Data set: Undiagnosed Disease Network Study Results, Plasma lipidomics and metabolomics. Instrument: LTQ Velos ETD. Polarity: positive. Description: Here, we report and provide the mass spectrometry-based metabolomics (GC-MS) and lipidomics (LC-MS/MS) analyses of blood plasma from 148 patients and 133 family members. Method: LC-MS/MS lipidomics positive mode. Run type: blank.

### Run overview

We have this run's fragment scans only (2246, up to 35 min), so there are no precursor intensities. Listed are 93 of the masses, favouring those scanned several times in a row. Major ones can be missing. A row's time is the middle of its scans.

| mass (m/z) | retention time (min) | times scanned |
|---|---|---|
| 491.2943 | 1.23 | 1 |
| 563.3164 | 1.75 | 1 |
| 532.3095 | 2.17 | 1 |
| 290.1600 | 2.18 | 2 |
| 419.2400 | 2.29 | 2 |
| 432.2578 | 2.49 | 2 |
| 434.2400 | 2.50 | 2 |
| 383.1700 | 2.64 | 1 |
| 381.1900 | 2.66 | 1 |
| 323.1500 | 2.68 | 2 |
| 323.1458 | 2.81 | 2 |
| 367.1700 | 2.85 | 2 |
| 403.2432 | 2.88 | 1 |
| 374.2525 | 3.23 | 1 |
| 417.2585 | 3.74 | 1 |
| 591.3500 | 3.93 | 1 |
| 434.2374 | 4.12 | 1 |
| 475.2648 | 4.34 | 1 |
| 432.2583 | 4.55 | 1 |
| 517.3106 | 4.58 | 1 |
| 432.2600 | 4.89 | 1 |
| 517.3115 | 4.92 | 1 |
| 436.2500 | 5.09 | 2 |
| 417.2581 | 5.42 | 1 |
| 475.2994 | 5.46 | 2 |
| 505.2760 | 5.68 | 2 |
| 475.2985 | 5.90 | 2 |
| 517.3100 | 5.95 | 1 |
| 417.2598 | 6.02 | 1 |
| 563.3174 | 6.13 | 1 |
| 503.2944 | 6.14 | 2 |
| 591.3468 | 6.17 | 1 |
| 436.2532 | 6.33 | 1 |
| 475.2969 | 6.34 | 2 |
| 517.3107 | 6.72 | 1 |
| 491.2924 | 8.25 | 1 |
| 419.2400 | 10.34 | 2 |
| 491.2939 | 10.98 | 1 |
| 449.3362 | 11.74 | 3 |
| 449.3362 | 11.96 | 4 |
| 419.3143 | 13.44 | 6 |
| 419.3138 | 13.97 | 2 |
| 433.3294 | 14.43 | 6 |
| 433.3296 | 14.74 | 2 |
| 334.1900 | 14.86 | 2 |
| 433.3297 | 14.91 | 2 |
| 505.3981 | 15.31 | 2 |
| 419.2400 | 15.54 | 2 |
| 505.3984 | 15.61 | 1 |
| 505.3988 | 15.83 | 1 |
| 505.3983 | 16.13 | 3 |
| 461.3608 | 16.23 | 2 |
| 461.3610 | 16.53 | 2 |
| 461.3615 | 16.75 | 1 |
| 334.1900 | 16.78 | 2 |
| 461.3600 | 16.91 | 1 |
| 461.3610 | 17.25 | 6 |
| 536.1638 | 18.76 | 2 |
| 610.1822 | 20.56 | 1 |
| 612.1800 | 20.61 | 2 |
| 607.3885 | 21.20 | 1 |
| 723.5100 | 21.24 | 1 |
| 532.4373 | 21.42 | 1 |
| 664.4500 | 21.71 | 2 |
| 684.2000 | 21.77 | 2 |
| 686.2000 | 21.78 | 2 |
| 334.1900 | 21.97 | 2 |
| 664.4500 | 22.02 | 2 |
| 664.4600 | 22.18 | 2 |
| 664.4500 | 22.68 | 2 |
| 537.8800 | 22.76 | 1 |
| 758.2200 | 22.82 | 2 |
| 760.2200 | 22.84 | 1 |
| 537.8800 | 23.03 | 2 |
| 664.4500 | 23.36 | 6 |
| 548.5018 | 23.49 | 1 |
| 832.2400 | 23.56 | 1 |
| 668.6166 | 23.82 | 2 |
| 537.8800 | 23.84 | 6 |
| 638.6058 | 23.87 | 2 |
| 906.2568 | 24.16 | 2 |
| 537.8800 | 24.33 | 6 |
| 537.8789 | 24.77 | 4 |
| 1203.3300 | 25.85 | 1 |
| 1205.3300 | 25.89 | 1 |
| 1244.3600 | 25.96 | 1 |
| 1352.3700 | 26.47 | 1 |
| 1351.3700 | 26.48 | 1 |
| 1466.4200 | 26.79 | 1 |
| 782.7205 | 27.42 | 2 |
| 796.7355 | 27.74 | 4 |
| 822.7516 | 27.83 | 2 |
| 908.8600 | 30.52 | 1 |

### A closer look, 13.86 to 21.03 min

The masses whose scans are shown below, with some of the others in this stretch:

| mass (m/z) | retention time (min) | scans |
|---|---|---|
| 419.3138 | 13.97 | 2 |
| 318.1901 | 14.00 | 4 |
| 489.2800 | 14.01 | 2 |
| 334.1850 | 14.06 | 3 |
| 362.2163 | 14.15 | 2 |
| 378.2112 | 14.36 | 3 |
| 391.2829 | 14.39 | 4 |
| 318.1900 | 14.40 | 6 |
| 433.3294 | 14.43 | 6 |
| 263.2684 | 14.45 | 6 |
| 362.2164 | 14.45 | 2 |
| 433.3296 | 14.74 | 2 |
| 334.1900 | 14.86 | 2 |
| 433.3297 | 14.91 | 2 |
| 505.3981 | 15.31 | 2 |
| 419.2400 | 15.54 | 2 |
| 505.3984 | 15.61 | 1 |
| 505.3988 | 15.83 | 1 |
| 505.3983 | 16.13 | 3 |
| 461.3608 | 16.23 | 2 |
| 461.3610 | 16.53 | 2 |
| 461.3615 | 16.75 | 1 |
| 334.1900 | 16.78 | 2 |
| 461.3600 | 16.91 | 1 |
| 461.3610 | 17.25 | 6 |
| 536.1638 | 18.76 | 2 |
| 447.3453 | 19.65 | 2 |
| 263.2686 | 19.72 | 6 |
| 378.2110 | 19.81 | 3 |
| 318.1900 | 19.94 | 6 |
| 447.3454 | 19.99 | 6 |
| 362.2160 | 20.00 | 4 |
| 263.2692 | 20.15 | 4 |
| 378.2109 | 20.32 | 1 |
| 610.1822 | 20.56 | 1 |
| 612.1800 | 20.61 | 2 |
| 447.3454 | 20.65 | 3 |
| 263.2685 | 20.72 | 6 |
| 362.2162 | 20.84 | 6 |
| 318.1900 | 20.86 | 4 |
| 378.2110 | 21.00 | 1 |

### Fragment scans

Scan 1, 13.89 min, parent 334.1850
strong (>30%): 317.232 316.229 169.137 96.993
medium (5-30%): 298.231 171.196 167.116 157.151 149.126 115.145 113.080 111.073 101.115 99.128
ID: Ion formula probably C15H28NO7+. This scan alone may not settle the call.

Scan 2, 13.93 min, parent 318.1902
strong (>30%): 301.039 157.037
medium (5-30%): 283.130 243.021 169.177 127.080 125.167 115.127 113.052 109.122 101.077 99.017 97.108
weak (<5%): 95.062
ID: Composition C15H28NO6+; not identified further. This scan alone may not settle the call. Some main peaks are unassigned, so the spectrum may be mixed.

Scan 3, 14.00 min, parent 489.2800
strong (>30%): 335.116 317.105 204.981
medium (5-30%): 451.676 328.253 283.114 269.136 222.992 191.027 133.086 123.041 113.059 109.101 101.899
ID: By mass alone: 109.101 C8H13+. No formula scored well. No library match.

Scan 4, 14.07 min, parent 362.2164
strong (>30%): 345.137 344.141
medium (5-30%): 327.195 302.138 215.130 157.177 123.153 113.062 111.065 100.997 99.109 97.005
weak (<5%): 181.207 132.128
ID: Composition C17H32NO7+; not identified further. This scan alone may not settle the call.

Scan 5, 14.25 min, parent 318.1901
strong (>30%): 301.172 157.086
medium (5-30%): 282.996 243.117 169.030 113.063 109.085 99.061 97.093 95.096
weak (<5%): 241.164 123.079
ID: Composition C15H28NO6+; not identified further. This scan alone may not settle the call. Some main peaks are unassigned, so the spectrum may be mixed.

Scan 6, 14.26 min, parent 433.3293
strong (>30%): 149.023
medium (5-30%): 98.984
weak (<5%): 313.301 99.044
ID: Ion C27H45O4+, likely [M+H]+ of C27H44O4; structure open. This scan alone may not settle the call. Confidence 0.72.

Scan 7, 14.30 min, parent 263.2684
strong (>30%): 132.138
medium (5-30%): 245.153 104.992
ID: Ion formula probably C14H35N2O2+. Confidence 0.74.

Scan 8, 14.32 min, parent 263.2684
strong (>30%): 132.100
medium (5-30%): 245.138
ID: Ion formula probably C14H35N2O2+. This scan alone may not settle the call. Some main peaks are unassigned, so the spectrum may be mixed.

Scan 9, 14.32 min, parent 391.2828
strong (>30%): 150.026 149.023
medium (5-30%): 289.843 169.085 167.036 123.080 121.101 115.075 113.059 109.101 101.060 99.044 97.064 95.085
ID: Assigned product ions: 149.023 C8H5O3+, 123.080 C8H11O+, 99.044 C5H7O2+. Ion C24H39O4+, likely [M+H]+ of C24H38O4; structure open. Confidence 0.85.
Structure candidates for C24H38O4 [M+H]+, most likely first:
  bis[(2E)-3,7-dimethylocta-2,6-dienyl] butanedioate, CC(C)=CCCC(C)=CCOC(=O)CCC(=O)OCC=C(C)CCC=C(C)C, p=7%
  Dioctyl Phthalate, CCCCCCCCOC(=O)c1ccccc1C(=O)OCCCCCCCC, p=6%
  CC(C)=CCCC(C)=CCCC(C)=CCCC(C)=CCOC(=O)CCC(=O)O, p=5%
  2-hexadecoxycarbonylbenzoic acid, CCCCCCCCCCCCCCCCOC(=O)c1ccccc1C(=O)O, p=3%
  none of these, p=79%

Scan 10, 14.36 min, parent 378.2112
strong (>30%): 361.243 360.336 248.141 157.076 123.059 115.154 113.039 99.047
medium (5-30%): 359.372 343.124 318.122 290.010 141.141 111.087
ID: By mass alone: 157.076 C10H9N2+, 113.039 C9H5+. No formula scored well. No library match.

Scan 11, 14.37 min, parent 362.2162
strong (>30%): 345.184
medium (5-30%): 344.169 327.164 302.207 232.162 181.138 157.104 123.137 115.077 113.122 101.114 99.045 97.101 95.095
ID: Composition C17H32NO7+; not identified further. This scan alone may not settle the call.

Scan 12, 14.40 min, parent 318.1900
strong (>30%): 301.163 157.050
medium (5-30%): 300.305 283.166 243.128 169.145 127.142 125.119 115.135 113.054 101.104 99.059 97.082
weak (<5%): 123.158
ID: Neutral losses: NH3 to 301.163. Ion formula probably C15H28NO6+. This scan alone may not settle the call. Confidence 0.80.

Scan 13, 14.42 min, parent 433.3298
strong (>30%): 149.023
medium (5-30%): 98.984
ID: Ion formula probably C27H45O4+. Confidence 0.87.

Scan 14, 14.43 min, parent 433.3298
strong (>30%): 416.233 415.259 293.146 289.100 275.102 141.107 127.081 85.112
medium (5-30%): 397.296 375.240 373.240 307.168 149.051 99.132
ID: Ion formula probably C27H45O4+. This scan alone may not settle the call. Some main peaks are unassigned, so the spectrum may be mixed.

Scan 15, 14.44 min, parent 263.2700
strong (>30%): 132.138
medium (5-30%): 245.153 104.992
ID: Ion formula probably C14H35N2O2+. Confidence 0.74.

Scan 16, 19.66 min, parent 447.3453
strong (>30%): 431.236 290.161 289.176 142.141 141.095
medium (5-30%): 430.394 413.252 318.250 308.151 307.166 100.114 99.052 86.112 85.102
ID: Ion formula probably C28H47O4+. Some main peaks are unassigned, so the spectrum may be mixed.

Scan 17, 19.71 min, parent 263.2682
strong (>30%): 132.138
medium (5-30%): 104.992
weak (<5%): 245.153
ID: Ion formula probably C14H35N2O2+. Confidence 0.74.

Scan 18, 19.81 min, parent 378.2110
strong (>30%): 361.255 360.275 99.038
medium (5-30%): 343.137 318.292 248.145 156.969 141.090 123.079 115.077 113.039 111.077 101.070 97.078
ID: Ion formula probably C17H32NO8+. This scan alone may not settle the call.

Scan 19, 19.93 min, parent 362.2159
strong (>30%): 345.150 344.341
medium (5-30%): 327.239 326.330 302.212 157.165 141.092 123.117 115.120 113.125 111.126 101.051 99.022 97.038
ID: Composition C17H32NO7+; not identified further. This scan alone may not settle the call.

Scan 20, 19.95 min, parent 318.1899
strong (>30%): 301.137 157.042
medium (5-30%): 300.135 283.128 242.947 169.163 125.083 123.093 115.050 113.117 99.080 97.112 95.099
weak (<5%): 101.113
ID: Composition C15H28NO6+; not identified further. This scan alone may not settle the call. Some main peaks are unassigned, so the spectrum may be mixed.

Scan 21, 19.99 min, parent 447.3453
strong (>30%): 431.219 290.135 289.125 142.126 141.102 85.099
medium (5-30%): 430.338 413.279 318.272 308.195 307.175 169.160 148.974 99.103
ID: Ion formula probably C28H47O4+. This scan alone may not settle the call. Some main peaks are unassigned, so the spectrum may be mixed.

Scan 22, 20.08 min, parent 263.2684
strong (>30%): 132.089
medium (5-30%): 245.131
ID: Ion formula probably C14H35N2O2+. This scan alone may not settle the call.

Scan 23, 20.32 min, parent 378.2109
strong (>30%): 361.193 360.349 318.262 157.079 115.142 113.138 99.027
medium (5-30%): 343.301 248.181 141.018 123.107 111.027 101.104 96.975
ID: Ion formula probably C17H32NO8+. This scan alone may not settle the call.

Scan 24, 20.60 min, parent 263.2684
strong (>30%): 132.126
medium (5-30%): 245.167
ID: Ion formula probably C14H35N2O2+. This scan alone may not settle the call. Confidence 0.73.

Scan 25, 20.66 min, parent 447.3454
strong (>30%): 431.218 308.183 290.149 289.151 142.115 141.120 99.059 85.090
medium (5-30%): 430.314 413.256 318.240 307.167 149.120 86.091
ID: Ion formula probably C28H47O4+. This scan alone may not settle the call. Some main peaks are unassigned, so the spectrum may be mixed.

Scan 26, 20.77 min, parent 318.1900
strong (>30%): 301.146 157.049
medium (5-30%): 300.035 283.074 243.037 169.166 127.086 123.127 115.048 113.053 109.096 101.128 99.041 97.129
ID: Composition C15H28NO6+; not identified further. This scan alone may not settle the call. Some main peaks are unassigned, so the spectrum may be mixed.

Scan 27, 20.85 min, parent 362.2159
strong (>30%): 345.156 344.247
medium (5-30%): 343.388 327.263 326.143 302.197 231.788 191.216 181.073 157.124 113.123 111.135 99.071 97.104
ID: Composition C17H32NO7+; not identified further. This scan alone may not settle the call.

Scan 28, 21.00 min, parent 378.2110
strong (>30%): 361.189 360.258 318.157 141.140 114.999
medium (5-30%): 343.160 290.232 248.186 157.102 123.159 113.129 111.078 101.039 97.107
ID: Ion formula probably C17H32NO8+. This scan alone may not settle the call.

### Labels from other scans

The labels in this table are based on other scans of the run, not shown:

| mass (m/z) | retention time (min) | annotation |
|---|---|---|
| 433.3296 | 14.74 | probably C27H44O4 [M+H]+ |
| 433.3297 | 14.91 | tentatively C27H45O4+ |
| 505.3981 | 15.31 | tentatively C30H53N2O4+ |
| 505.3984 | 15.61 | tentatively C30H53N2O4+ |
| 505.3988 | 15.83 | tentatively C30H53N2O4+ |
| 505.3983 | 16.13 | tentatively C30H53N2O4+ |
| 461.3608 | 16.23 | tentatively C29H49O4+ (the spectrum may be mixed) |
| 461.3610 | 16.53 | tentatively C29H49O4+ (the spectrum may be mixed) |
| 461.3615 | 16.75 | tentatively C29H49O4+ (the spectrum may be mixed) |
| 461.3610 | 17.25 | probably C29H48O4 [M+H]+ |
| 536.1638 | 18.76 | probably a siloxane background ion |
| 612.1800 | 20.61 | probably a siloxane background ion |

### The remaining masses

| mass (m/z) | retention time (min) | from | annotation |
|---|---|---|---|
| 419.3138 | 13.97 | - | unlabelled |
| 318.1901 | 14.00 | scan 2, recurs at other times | probably C15H28NO6+ (the spectrum may be mixed) (perhaps background, or a peak's tail) |
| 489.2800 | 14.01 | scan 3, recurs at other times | unlabelled (perhaps background, or a peak's tail) |
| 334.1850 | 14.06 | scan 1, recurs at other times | tentatively C15H28NO7+ (perhaps background, or a peak's tail) |
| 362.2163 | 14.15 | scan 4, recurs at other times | probably C17H32NO7+ (perhaps background, or a peak's tail) |
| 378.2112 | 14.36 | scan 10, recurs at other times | unlabelled (perhaps background, or a peak's tail) |
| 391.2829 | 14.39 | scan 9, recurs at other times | probably C24H38O4 [M+H]+ (perhaps background, or a peak's tail) |
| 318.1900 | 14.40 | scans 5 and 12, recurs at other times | probably C15H28NO6+ (the spectrum may be mixed) (perhaps background, or a peak's tail) |
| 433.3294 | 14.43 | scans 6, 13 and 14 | probably C27H44O4 [M+H]+ |
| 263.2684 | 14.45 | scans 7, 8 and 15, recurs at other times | tentatively C14H35N2O2+ (perhaps background, or a peak's tail) |
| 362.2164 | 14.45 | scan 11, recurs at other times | probably C17H32NO7+ (perhaps background, or a peak's tail) |
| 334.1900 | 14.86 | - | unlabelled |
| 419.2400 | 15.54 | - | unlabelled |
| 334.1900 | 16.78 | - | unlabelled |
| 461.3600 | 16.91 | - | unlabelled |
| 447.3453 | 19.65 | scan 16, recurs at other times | tentatively C28H47O4+ (the spectrum may be mixed) (perhaps background, or a peak's tail) |
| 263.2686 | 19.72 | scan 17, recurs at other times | tentatively C14H35N2O2+ (perhaps background, or a peak's tail) |
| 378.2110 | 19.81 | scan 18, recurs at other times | tentatively C17H32NO8+ (perhaps background, or a peak's tail) |
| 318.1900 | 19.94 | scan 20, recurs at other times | probably C15H28NO6+ (the spectrum may be mixed) (perhaps background, or a peak's tail) |
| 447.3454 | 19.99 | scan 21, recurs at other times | tentatively C28H47O4+ (the spectrum may be mixed) (perhaps background, or a peak's tail) |
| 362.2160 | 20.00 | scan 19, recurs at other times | probably C17H32NO7+ (perhaps background, or a peak's tail) |
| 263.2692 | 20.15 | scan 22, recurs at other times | tentatively C14H35N2O2+ (perhaps background, or a peak's tail) |
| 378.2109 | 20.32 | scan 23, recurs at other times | tentatively C17H32NO8+ (perhaps background, or a peak's tail) |
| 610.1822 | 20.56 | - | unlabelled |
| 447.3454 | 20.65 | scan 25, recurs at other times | tentatively C28H47O4+ (the spectrum may be mixed) (perhaps background, or a peak's tail) |
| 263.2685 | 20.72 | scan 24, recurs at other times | tentatively C14H35N2O2+ (perhaps background, or a peak's tail) |
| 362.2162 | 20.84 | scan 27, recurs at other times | probably C17H32NO7+ (perhaps background, or a peak's tail) |
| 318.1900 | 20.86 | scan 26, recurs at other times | probably C15H28NO6+ (the spectrum may be mixed) (perhaps background, or a peak's tail) |
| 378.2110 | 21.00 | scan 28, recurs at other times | tentatively C17H32NO8+ (perhaps background, or a peak's tail) |